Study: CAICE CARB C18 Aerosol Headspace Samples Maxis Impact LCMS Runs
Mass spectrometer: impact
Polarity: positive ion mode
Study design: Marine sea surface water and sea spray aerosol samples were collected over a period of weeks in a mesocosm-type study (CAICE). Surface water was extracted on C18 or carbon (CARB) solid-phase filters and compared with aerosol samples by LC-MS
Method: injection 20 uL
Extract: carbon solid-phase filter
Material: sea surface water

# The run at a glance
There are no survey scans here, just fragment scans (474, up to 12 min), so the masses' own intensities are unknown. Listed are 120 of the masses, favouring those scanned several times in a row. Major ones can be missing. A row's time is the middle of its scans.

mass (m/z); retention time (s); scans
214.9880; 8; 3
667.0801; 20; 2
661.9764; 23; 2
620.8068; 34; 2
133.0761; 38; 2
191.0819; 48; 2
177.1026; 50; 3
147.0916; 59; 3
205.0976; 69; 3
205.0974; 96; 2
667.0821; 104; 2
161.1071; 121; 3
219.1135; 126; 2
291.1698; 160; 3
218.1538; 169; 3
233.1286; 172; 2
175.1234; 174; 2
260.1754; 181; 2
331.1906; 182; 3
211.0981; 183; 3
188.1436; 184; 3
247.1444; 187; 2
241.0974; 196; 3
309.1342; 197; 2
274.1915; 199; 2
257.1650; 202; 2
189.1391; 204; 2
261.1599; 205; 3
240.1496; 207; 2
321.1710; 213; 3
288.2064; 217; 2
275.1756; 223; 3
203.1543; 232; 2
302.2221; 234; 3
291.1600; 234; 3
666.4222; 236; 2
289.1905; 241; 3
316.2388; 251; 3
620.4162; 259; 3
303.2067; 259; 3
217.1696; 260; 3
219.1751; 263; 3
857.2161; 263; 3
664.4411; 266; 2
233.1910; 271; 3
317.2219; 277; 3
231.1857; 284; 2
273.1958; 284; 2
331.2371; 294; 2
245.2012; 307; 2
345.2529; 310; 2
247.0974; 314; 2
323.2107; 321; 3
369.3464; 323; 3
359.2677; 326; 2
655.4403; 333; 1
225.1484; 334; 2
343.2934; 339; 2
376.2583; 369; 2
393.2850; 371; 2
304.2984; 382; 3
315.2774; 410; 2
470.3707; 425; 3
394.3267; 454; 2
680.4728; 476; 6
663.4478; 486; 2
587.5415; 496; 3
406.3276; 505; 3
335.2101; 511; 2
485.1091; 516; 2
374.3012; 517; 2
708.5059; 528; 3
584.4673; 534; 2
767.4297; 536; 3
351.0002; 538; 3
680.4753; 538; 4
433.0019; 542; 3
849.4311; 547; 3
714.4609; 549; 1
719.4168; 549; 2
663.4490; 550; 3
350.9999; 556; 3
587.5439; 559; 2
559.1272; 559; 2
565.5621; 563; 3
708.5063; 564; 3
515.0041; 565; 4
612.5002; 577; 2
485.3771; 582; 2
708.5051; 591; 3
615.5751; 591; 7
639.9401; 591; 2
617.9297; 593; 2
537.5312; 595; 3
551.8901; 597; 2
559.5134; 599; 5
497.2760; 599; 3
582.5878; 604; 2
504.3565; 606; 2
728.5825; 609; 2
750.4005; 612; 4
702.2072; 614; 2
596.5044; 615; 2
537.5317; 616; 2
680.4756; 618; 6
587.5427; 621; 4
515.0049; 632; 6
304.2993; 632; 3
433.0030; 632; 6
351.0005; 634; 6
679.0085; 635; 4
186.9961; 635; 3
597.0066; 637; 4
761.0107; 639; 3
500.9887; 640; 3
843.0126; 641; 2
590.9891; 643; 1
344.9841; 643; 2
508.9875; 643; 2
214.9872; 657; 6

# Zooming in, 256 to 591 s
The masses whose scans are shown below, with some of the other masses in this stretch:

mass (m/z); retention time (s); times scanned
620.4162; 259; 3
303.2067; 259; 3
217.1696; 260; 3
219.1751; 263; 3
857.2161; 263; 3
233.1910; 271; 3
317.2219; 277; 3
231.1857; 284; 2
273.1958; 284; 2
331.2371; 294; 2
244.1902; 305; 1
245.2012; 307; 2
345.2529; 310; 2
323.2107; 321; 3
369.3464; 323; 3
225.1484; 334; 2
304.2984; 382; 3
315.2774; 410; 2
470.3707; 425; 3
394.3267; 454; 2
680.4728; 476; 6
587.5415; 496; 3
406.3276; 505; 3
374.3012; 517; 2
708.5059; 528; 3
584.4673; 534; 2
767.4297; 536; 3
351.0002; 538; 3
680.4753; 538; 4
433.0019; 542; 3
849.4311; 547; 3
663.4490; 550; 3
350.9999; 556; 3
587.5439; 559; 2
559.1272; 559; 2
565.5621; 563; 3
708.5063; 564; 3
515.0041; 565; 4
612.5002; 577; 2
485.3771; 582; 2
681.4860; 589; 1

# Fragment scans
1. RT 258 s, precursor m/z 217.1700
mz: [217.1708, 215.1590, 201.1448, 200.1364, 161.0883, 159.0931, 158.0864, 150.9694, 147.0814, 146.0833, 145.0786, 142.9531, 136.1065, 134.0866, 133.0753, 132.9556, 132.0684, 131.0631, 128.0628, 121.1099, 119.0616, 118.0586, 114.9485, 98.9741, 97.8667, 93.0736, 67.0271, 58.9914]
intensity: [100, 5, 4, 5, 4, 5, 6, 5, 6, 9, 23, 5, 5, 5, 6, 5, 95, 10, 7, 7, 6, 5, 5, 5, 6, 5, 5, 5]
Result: C14H21N2+; most likely C14H20N2 as [M+H]+. No structure assigned. A better scan would help confirm this. Estimated probability 0.86.
Peaks:
  119.0616 C7H7N2+
  133.0753 C8H9N2+
  159.0931 C10H11N2+
  217.1708 C14H21N2+ (precursor)

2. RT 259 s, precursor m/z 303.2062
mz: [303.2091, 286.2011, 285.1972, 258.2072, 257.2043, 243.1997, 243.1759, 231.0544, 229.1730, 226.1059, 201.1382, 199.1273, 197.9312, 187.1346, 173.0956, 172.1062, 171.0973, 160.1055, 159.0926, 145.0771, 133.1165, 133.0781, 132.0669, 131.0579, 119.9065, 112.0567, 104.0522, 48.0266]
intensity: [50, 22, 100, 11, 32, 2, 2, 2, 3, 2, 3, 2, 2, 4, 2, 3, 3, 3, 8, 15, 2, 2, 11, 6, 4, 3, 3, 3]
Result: C18H27N2O2+; most likely C18H26N2O2 as [M+H]+. No structure assigned. Estimated probability 0.96.
Peaks:
  145.0771 C9H9N2+
  159.0926 C10H11N2+
  257.2043 C17H25N2+
  285.1972 C18H25N2O+
  303.2091 C18H27N2O2+ (precursor)
Chance of each structure for C18H26N2O2 [M+H]+:
  O=C(O)CCCCCCCCCCc1nc2ccccc2[nH]1 (in silico) (0.22)
  not listed (0.78)

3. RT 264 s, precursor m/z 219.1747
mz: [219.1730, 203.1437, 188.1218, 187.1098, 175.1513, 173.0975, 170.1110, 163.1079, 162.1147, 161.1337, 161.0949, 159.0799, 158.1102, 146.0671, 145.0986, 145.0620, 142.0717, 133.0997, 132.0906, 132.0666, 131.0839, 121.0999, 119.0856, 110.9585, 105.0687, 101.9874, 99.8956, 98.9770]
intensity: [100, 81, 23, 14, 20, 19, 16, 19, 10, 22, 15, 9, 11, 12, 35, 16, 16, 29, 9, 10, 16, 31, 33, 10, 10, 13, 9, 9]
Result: Composition C15H23O+; not identified further.

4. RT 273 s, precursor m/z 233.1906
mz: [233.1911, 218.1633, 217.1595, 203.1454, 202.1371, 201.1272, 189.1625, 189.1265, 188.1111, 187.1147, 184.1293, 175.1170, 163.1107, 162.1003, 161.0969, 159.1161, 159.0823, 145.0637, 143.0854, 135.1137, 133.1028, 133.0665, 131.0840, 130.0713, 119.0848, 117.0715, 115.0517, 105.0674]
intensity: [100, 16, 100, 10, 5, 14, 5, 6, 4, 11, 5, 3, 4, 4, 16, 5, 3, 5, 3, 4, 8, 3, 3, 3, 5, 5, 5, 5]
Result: C16H25O+; most likely C16H24O as [M+H]+. No structure assigned. Estimated probability 0.78.
Peaks:
  117.0715 C9H9+
  119.0848 C9H11+
  133.1028 C10H13+
  159.1161 C12H15+
  161.0969 C11H13O+
  189.1265 C13H17O+
  189.1625 C14H21+
  203.1454 C14H19O+
  217.1595 C15H21O+
  233.1911 C16H25O+ (precursor)
Chance of each structure for C16H24O [M+H]+:
  1-(3,5-ditert-butylphenyl)ethanone, CC(=O)c1cc(C(C)(C)C)cc(C(C)(C)C)c1 (0.10)
  not listed (0.90)

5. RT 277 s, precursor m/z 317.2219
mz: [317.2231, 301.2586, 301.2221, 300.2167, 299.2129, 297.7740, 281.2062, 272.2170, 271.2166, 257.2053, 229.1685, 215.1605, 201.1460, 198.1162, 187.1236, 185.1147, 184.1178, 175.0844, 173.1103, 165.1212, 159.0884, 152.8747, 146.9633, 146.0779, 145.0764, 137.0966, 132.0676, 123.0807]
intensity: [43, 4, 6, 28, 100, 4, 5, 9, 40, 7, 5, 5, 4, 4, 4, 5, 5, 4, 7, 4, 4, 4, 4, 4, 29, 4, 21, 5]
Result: C19H29N2O2+; most likely C19H28N2O2 as [M+H]+. No structure assigned. Estimated probability 0.95.
Peaks:
  123.0807 C8H11O+
  137.0966 C9H13O+
  145.0764 C9H9N2+
  187.1236 C12H15N2+
  229.1685 C15H21N2+
  271.2166 C18H27N2+
  299.2129 C19H27N2O+
  317.2231 C19H29N2O2+ (precursor)
Chance of each structure for C19H28N2O2 [M+H]+:
  O=C(O)CCCCCCCCCCCc1nc2ccccc2[nH]1 (in silico) (0.22)
  not listed (0.78)

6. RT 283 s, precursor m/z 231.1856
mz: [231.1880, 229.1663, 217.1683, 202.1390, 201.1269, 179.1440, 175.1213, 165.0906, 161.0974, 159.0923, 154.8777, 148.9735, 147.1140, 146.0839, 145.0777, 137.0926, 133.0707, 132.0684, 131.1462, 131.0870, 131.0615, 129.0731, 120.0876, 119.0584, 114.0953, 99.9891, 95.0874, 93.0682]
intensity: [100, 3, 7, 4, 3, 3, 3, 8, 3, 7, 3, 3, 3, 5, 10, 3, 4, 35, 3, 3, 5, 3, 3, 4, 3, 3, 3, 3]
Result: Tentatively 2-octyl-1H-benzimidazole, CCCCCCCCc1nc2ccccc2[nH]1 (C15H22N2, [M+H]+). Estimated probability 0.62. Likely class: Benzimidazoles. A better scan would help confirm this.
Peaks:
  93.0682 C7H9+
  95.0874 C7H11+
  131.0615 C8H7N2+
  131.0870 C10H11+
  145.0777 C9H9N2+
  159.0923 C10H11N2+
  175.1213 C11H15N2+
  217.1683 C14H21N2+
  231.1880 C15H23N2+ (precursor)
Chance of each structure for C15H22N2 [M+H]+:
  2-octyl-1H-benzimidazole, CCCCCCCCc1nc2ccccc2[nH]1 (0.62)
  not listed (0.38)

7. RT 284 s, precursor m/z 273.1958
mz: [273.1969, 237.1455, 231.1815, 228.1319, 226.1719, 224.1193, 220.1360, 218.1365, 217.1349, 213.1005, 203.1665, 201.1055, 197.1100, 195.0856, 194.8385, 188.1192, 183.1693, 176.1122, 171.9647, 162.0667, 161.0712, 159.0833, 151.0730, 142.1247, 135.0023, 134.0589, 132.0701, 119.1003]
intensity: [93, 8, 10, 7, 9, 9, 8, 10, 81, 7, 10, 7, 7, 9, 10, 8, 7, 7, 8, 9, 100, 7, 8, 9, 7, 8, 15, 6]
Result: Precursor loses C4H8 to 217.1349. Ranked ion formulas (unconfirmed): C17H25N2O+, score 0.16. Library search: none.

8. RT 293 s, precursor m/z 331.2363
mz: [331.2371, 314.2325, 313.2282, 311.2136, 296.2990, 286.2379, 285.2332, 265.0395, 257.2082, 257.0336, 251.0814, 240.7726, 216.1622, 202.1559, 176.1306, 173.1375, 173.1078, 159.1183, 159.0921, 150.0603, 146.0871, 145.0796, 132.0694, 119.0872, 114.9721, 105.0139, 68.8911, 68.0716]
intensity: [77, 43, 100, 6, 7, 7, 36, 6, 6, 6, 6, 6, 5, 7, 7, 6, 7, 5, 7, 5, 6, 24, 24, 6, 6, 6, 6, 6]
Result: Best ion formula, uncertain: C20H31N2O2+. Estimated probability 0.86.
Peaks:
  119.0872 C9H11+
  159.0921 C10H11N2+
  159.1183 C12H15+
  173.1078 C11H13N2+
  285.2332 C19H29N2+
  313.2282 C20H29N2O+
  331.2371 C20H31N2O2+ (precursor)

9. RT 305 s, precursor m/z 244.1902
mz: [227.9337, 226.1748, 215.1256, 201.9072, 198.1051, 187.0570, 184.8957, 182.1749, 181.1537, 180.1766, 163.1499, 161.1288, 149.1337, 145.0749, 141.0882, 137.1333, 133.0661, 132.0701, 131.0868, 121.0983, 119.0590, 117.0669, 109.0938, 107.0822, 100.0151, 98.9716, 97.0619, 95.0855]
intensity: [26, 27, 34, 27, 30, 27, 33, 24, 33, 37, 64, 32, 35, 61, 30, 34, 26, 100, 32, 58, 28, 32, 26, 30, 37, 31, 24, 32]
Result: Best ion formula, uncertain: C13H26NO3+. Some main peaks are unassigned, so the spectrum may be mixed.

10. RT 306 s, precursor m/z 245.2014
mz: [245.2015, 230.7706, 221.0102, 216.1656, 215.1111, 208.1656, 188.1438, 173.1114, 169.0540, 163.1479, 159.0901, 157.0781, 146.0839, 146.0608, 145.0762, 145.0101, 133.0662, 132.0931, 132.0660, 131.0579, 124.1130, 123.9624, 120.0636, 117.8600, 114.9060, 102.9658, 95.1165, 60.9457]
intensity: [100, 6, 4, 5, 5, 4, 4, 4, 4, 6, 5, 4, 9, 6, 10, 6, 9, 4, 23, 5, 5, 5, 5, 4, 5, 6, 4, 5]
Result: Composition C16H25N2+; not identified further. A better scan would help confirm this.

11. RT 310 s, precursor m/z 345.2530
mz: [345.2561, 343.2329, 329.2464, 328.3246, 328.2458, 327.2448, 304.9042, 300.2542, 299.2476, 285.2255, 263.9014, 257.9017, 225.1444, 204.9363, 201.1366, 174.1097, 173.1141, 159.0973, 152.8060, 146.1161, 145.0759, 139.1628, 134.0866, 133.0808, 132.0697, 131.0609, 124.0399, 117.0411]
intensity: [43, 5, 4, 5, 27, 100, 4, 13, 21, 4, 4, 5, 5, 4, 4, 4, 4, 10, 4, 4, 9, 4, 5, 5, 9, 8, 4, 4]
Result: C21H33N2O2+; most likely C21H32N2O2 as [M+H]+. No structure assigned. Estimated probability 0.79.
Peaks:
  124.0399 C6H6NO2+
  131.0609 C8H7N2+
  145.0759 C9H9N2+
  146.1161 C7H16NO2+
  299.2476 C20H31N2+
  327.2448 C21H31N2O+
  345.2561 C21H33N2O2+ (precursor)

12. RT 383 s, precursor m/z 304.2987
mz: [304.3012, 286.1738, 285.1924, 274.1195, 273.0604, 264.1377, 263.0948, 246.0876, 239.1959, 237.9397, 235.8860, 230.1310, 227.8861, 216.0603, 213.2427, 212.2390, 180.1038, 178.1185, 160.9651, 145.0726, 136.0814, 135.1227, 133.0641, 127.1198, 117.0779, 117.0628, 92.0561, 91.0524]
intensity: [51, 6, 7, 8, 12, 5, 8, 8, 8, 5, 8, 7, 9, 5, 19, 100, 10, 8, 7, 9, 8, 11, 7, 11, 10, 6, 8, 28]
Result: Composition C21H38N+; not identified further. Estimated probability 0.99. Likely class: Benzene and substituted derivatives.
Peaks:
  91.0524 C7H7+
  212.2390 C14H30N+
  304.3012 C21H38N+ (precursor)

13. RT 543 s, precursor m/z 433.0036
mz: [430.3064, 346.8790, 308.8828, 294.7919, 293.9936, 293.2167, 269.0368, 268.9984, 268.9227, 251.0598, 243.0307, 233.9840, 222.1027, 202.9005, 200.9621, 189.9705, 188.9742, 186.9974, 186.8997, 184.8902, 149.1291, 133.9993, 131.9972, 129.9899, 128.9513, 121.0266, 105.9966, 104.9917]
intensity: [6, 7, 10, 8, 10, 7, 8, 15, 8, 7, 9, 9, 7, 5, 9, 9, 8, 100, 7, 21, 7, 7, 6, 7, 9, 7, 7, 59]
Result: Likely salt cluster ion: C10H15O10Na6+. A better scan would help confirm this. Estimated probability 0.85.

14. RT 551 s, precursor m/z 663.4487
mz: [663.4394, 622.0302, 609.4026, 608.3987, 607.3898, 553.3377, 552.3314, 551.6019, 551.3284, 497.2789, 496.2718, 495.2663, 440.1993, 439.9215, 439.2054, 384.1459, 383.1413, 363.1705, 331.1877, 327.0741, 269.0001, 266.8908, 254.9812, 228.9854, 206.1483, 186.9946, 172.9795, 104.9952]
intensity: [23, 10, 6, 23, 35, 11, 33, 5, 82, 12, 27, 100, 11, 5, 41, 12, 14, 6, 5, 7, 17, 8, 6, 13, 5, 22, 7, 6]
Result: Level 3: C42H63O4P | [M+H]+ | Tris(2,4-di-tert-butylphenyl)phosphate or isomer | CC(C)(C)c1ccc(OP(=O)(Oc2ccc(C(C)(C)C)cc2C(C)(C)C)Oc2ccc(C(C)(C)C)cc2C(C)(C)C)c(C(C)(C)C)c1.
Peaks:
  383.1413 C22H24O4P+
  439.2054 C26H32O4P+
  495.2663 C30H40O4P+
  497.2789 C30H42O4P+
  551.3284 C34H48O4P+
  607.3898 C38H56O4P+

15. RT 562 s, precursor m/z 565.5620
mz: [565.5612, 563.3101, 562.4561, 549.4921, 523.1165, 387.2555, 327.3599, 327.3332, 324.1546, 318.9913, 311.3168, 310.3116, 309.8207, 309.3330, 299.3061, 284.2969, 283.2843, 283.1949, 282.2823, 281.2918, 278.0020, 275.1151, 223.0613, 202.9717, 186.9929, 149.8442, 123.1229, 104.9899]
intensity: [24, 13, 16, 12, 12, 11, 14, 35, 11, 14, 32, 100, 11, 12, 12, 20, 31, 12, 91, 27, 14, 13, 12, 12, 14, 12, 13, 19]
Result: Ranked ion formulas (unconfirmed): C36H73N2O2+, score 0.17. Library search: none.

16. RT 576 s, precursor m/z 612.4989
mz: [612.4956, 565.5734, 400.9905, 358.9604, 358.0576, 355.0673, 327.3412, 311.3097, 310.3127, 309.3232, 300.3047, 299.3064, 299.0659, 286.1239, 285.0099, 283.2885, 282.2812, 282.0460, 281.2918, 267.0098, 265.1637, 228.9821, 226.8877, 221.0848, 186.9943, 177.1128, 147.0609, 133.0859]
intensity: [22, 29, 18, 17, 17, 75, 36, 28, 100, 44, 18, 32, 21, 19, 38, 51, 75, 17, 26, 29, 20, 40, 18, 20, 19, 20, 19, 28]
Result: No confident formula. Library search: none.

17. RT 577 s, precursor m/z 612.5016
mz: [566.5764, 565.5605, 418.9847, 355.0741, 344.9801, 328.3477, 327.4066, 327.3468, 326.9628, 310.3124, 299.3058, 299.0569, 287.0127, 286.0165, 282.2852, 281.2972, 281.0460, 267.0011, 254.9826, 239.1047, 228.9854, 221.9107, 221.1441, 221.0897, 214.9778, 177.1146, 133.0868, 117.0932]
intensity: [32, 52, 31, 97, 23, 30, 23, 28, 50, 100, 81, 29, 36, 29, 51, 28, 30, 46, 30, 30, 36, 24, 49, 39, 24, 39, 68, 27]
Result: Best ion formula, uncertain: C32H70NO9+. Some main peaks are unassigned, so the spectrum may be mixed.

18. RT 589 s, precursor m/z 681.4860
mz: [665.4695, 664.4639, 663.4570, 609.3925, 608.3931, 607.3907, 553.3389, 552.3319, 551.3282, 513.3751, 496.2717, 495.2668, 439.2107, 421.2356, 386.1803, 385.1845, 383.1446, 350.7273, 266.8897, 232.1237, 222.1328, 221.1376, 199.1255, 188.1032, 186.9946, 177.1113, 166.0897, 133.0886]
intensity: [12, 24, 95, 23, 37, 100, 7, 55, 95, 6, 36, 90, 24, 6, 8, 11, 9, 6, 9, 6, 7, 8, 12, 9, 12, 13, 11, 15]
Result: Best ion formula, uncertain: C42H67NO4P+. What was isolated is the M+1 isotope of that ion. Estimated probability 0.80.

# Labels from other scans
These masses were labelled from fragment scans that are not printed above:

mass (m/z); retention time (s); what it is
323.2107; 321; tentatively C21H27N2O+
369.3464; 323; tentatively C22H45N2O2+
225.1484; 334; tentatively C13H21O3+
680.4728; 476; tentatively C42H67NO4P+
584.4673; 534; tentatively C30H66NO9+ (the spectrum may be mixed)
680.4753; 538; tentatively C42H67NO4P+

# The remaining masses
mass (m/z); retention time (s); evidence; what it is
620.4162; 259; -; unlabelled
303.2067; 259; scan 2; probably C18H26N2O2 [M+H]+
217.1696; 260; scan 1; probably C14H20N2 [M+H]+
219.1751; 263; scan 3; probably C15H23O+
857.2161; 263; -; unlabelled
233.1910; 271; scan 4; probably C16H24O [M+H]+
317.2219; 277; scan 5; probably C19H28N2O2 [M+H]+
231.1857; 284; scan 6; tentatively 2-octyl-1H-benzimidazole, C15H22N2 [M+H]+
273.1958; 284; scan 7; unlabelled
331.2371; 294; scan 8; tentatively C20H31N2O2+
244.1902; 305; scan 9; tentatively C13H26NO3+ (the spectrum may be mixed)
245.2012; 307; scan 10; probably C16H25N2+
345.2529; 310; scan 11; probably C21H32N2O2 [M+H]+
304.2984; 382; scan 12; C21H38N+
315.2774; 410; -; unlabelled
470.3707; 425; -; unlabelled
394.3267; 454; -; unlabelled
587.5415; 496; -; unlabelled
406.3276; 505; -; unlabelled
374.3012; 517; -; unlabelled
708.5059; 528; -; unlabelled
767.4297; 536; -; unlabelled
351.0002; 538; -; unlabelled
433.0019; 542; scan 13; probably a salt cluster ion
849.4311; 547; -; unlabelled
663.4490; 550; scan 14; tentatively Tris(2,4-di-tert-butylphenyl)phosphate or an isomer, C42H63O4P [M+H]+, usually a lab contaminant
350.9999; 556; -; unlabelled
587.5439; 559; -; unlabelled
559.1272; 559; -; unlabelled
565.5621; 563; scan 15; unlabelled
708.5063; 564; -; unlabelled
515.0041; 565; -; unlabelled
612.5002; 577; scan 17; tentatively C32H70NO9+ (the spectrum may be mixed)
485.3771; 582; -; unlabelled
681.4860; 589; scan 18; perhaps an isotope peak of C42H67NO4P+